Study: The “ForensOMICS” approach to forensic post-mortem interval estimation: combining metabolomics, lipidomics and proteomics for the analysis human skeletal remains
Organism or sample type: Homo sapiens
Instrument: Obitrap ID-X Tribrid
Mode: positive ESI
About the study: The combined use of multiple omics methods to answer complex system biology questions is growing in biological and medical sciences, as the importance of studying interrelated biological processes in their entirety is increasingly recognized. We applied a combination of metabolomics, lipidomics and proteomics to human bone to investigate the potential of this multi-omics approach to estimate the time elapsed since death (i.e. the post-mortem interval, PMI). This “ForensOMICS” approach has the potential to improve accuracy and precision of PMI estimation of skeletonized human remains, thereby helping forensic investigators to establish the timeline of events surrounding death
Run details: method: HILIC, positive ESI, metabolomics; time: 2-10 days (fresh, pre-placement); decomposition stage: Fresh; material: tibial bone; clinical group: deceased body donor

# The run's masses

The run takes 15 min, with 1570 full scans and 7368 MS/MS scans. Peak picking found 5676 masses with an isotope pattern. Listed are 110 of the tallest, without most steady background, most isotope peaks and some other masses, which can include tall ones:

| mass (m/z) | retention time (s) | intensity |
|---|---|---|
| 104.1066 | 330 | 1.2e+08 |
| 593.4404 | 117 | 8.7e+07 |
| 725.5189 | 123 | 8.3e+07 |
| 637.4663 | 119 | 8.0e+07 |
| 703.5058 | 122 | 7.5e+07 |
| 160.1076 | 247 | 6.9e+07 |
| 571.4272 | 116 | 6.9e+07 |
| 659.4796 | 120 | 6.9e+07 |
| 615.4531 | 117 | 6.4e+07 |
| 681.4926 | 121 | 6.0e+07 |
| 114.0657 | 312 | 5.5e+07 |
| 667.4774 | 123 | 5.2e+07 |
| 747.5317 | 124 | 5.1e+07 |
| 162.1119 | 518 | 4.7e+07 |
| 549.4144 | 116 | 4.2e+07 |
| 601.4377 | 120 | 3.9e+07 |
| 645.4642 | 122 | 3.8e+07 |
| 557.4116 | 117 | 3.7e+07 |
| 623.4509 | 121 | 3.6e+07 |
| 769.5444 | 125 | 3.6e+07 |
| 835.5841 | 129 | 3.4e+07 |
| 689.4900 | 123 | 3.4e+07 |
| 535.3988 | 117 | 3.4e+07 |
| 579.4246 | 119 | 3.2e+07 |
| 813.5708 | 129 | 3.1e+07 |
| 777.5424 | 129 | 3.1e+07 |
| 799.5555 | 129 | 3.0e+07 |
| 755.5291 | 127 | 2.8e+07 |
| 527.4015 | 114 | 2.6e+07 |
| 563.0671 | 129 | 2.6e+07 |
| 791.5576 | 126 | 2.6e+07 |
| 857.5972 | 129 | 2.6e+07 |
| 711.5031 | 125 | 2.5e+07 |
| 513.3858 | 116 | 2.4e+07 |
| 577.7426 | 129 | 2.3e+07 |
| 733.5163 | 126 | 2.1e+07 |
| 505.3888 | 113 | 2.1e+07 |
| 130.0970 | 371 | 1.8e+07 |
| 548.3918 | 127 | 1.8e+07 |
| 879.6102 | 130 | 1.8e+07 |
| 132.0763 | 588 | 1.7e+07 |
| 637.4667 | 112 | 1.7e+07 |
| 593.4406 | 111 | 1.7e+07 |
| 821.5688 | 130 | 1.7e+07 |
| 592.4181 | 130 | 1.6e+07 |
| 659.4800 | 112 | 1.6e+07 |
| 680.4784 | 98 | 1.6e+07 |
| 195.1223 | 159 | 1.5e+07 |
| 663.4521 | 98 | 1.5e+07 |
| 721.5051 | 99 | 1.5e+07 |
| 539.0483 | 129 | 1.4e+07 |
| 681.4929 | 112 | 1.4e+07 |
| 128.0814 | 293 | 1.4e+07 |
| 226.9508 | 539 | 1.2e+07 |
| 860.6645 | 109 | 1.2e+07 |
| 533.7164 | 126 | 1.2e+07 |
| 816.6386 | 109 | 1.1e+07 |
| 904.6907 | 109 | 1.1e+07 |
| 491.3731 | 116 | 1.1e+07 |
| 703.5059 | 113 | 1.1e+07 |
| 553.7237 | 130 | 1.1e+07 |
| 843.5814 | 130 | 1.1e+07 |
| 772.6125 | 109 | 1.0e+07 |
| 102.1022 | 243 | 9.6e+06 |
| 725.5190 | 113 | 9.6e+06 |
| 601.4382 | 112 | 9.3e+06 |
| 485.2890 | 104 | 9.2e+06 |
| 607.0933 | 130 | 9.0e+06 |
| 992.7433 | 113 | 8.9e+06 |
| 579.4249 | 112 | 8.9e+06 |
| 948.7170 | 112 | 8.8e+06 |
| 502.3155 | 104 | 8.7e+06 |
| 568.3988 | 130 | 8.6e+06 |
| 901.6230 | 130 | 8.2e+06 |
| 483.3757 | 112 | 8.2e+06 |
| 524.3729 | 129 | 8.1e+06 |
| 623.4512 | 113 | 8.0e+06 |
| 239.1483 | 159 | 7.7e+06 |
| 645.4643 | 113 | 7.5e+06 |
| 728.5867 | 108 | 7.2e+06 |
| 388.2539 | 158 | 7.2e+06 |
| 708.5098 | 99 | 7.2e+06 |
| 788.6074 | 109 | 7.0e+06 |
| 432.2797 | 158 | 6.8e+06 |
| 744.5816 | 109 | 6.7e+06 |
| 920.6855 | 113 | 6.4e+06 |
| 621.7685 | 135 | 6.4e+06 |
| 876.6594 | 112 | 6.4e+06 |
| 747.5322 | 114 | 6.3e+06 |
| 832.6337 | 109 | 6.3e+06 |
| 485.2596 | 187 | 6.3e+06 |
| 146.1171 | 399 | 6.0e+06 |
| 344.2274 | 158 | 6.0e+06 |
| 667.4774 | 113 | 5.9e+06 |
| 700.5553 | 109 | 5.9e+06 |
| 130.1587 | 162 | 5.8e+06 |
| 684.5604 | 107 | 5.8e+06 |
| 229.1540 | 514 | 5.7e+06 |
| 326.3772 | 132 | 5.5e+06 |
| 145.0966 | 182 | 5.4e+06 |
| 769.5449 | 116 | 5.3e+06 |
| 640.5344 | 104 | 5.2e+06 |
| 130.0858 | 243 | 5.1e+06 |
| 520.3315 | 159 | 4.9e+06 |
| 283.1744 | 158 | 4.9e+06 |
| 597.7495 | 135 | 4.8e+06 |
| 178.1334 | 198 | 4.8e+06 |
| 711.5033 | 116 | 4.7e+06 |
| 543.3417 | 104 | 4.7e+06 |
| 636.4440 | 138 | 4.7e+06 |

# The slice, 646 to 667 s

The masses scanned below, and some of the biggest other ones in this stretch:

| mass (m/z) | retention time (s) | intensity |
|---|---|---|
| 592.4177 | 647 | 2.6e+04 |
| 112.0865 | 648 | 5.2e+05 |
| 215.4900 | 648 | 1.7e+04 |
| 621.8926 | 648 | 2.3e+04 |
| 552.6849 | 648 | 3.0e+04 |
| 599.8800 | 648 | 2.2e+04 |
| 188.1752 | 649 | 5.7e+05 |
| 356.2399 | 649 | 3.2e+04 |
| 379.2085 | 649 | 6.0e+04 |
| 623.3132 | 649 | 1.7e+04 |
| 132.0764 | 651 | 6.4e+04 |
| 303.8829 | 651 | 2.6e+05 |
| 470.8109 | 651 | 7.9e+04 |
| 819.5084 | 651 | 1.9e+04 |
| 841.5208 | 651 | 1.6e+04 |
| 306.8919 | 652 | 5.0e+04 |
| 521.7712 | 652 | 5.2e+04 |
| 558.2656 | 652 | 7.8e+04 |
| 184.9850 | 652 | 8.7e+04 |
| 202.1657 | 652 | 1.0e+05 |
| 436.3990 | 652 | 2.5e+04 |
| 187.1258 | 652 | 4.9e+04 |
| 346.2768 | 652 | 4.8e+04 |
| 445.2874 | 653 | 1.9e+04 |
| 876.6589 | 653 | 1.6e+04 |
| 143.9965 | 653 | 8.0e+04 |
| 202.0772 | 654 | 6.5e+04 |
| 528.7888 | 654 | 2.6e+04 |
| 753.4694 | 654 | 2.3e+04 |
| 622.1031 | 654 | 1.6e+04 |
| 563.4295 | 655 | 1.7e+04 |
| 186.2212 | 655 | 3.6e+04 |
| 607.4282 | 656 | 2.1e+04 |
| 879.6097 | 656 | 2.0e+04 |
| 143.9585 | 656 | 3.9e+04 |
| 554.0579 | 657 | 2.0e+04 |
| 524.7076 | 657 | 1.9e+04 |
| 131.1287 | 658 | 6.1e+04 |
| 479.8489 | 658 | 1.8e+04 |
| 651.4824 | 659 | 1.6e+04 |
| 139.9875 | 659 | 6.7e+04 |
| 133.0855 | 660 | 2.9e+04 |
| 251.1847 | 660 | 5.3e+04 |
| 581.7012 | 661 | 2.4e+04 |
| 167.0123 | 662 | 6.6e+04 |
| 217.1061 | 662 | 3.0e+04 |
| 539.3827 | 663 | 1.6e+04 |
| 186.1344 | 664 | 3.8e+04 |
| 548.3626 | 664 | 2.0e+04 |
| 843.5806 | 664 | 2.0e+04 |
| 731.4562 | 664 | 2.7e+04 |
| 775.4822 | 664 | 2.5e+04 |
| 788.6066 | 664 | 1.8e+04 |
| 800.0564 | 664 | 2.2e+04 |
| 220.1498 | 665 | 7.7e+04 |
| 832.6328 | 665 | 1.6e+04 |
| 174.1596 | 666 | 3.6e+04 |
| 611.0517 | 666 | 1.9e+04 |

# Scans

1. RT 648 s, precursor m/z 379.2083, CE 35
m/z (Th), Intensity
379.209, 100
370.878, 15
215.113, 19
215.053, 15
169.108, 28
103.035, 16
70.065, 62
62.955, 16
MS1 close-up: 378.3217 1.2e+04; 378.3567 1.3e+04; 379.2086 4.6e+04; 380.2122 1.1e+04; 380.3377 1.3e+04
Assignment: Tentatively Arg-Gly-Phe, NC(N)=NCCCC(N)C(=O)NCC(=O)NC(Cc1ccccc1)C(=O)O or a related isomer (C17H26N6O4, [M+H]+). A better scan would help confirm this.
Peak assignments:
70.065 C4H8N+
169.108 C7H13N4O+
215.113 C8H15N4O3+
379.209 C17H27N6O4+ (precursor)

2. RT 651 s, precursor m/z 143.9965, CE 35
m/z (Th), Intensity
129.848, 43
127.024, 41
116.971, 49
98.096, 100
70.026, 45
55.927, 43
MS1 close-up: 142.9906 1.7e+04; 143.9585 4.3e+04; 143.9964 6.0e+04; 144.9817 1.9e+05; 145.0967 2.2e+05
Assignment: Likely inorganic or metal-containing ion. A better scan would help confirm this.

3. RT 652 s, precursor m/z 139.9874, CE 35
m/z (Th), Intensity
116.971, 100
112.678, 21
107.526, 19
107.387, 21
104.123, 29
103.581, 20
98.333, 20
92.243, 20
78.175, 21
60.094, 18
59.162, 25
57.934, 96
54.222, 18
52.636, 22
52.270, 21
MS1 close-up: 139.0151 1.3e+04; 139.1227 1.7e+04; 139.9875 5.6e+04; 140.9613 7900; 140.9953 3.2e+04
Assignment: Likely inorganic or metal-containing ion. A better scan would help confirm this.

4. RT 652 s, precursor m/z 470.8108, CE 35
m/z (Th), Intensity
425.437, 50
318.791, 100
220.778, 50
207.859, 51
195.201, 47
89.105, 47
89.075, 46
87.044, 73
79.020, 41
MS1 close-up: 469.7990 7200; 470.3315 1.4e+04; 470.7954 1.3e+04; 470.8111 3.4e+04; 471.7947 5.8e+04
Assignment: Likely inorganic or metal-containing ion. A better scan would help confirm this.

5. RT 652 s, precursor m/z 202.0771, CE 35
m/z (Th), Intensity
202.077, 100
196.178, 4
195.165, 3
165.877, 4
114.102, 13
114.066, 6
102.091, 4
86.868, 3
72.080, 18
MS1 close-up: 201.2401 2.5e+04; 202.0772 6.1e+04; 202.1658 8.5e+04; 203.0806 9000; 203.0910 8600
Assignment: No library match. No confident formula. The spectrum may be mixed.

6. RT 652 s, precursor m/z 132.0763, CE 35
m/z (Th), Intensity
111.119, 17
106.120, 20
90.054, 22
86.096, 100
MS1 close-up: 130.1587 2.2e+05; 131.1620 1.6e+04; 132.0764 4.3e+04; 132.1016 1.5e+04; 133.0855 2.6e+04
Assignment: Tentative composition C4H10N3O2+. Much of the strong signal is not assigned to this ion.

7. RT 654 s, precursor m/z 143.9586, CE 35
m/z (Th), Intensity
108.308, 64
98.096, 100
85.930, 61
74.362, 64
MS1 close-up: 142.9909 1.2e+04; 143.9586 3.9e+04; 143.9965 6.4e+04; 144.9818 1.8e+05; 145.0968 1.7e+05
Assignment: Likely inorganic or metal-containing ion. A better scan would help confirm this. The spectrum may be mixed.

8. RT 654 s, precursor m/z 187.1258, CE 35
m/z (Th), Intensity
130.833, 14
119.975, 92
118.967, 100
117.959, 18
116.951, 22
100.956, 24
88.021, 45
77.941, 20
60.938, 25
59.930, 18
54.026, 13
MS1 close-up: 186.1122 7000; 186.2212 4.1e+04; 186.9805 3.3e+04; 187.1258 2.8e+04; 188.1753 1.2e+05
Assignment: Tentative composition C9H19N2S+. Much of the strong signal is not assigned to this ion. The spectrum may be mixed.

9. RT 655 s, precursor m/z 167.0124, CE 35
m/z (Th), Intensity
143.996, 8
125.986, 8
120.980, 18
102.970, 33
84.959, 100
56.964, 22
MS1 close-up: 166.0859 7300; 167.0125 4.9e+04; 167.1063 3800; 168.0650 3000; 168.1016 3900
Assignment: Reads as calcium adduct ion (CaC5H7N2O2+).

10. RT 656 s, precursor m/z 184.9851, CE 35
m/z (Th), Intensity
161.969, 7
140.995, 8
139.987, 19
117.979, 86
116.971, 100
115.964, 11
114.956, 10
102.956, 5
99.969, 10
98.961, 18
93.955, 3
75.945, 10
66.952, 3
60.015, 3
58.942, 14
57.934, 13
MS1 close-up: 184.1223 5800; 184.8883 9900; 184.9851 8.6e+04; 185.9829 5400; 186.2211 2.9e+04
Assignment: Likely inorganic or metal-containing ion.

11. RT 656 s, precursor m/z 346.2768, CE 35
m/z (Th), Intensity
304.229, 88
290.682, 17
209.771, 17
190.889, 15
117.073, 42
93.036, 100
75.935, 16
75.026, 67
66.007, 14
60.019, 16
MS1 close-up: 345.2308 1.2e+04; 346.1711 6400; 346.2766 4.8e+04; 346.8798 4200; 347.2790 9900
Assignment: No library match. Ranked ion formulas (unconfirmed): C19H40NO2S+ 0.13. Mass differences fit C3H6 to 304.229.

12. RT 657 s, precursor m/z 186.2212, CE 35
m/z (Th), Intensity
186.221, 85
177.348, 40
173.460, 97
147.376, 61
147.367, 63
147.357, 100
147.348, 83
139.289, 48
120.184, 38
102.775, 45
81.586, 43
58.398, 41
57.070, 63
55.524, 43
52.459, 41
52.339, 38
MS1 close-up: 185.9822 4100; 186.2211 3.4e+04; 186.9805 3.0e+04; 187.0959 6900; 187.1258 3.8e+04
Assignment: Ion formula C12H28N+; adduct and structure open. A better scan would help confirm this. Much of the strong signal is not assigned to this ion.

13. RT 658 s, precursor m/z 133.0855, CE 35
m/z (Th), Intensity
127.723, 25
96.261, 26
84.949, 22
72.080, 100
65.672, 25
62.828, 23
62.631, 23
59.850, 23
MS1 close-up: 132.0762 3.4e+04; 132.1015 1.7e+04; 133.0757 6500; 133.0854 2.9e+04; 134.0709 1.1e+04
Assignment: Ion formula C6H13O3+; adduct and structure open. A better scan would help confirm this. Much of the strong signal is not assigned to this ion. The spectrum may be mixed.

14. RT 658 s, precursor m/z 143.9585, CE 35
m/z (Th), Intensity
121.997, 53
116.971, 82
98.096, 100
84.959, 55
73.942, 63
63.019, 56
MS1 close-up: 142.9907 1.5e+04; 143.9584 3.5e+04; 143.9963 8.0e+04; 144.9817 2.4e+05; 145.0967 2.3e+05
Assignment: Likely inorganic or metal-containing ion. A better scan would help confirm this. The spectrum may be mixed.

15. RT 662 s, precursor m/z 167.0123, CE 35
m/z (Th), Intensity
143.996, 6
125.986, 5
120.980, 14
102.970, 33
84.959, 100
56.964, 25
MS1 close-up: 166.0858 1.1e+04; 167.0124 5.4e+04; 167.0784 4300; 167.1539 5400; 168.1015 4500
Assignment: Reads as calcium adduct ion (CaC5H7N2O2+).

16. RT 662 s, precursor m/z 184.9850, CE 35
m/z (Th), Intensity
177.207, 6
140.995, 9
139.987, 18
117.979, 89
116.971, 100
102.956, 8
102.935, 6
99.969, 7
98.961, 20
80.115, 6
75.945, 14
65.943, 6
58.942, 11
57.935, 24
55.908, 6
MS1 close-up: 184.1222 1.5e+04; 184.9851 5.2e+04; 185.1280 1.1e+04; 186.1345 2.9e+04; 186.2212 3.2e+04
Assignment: Likely inorganic or metal-containing ion.

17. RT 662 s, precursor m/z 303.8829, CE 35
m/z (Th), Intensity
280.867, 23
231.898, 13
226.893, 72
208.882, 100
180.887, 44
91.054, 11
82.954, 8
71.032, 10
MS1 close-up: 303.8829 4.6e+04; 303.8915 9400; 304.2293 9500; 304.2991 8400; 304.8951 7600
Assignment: Likely inorganic or metal-containing ion.

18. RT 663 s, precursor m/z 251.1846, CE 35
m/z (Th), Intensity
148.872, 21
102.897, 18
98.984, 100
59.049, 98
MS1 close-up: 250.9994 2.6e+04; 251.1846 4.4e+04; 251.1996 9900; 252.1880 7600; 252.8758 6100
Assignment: Tentative composition C12H27O5+. A better scan would help confirm this. Much of the strong signal is not assigned to this ion.

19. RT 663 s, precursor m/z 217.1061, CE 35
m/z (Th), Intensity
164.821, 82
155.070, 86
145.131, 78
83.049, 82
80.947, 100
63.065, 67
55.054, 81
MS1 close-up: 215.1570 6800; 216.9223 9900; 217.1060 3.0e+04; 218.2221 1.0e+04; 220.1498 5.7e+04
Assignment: Tentative composition C10H17O5+. A better scan would help confirm this.

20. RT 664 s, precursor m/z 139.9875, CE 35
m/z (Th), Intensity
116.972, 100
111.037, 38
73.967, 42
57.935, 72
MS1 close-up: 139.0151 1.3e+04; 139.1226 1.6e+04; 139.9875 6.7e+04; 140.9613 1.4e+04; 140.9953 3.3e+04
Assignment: Likely inorganic or metal-containing ion.

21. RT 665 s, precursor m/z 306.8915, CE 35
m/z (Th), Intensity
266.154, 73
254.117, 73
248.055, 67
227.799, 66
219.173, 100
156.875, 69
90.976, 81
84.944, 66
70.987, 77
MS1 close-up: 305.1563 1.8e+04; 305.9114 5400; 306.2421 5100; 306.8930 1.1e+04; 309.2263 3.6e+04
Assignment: Likely inorganic or metal-containing ion. A better scan would help confirm this.

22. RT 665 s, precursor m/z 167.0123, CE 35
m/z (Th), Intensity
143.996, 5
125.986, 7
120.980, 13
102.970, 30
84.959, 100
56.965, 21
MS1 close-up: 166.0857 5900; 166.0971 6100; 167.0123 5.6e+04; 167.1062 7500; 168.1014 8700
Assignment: Reads as calcium adduct ion (CaC5H7N2O2+).

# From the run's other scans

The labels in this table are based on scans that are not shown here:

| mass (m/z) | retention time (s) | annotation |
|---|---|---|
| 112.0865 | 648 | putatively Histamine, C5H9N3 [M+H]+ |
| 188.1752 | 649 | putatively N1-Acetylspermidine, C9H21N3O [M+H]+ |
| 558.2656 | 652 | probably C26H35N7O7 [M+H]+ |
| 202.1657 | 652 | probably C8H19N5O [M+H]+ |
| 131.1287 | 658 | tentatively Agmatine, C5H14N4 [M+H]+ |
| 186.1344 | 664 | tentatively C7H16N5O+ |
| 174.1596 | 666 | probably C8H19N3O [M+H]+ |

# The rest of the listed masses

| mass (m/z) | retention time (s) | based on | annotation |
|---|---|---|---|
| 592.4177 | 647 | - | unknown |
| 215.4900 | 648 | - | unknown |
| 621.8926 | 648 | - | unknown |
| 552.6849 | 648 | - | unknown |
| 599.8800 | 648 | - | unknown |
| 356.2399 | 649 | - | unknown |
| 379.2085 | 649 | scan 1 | tentatively Arg-Gly-Phe or an isomer, C17H26N6O4 [M+H]+ |
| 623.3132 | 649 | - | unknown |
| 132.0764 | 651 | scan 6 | tentatively C4H10N3O2+ (the spectrum may be mixed) |
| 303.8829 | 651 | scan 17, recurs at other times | probably an inorganic or metal-containing ion (perhaps background, or a peak's tail) |
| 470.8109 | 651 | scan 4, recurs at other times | probably an inorganic or metal-containing ion (perhaps background, or a peak's tail) |
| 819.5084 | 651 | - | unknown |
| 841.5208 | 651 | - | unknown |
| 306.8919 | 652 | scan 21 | probably an inorganic or metal-containing ion |
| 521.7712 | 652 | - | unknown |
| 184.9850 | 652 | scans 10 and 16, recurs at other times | probably an inorganic or metal-containing ion (perhaps background, or a peak's tail) |
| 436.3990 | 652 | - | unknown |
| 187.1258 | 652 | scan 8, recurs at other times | tentatively C9H19N2S+ (the spectrum may be mixed) (perhaps background, or a peak's tail) |
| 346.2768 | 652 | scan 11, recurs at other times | unknown (perhaps background, or a peak's tail) |
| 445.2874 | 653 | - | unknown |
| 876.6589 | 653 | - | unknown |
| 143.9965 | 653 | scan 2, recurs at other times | probably an inorganic or metal-containing ion (perhaps background, or a peak's tail) |
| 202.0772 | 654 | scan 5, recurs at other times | unknown (perhaps background, or a peak's tail) |
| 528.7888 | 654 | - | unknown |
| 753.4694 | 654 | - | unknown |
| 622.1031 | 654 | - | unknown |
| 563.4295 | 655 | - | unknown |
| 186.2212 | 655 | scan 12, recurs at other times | probably C12H28N+ (the spectrum may be mixed) (perhaps background, or a peak's tail) |
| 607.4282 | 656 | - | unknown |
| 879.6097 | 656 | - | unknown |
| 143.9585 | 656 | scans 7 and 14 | probably an inorganic or metal-containing ion |
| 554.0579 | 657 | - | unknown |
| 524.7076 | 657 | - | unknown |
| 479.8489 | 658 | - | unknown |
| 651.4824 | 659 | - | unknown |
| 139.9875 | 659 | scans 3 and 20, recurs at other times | probably an inorganic or metal-containing ion (perhaps background, or a peak's tail) |
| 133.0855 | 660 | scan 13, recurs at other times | probably C6H13O3+ (the spectrum may be mixed) (perhaps background, or a peak's tail) |
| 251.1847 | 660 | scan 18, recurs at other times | tentatively C12H27O5+ (the spectrum may be mixed) (perhaps background, or a peak's tail) |
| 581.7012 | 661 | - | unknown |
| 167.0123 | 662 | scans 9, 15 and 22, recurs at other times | probably a calcium adduct ion (perhaps background, or a peak's tail) |
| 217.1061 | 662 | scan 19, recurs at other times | tentatively C10H17O5+ (perhaps background, or a peak's tail) |
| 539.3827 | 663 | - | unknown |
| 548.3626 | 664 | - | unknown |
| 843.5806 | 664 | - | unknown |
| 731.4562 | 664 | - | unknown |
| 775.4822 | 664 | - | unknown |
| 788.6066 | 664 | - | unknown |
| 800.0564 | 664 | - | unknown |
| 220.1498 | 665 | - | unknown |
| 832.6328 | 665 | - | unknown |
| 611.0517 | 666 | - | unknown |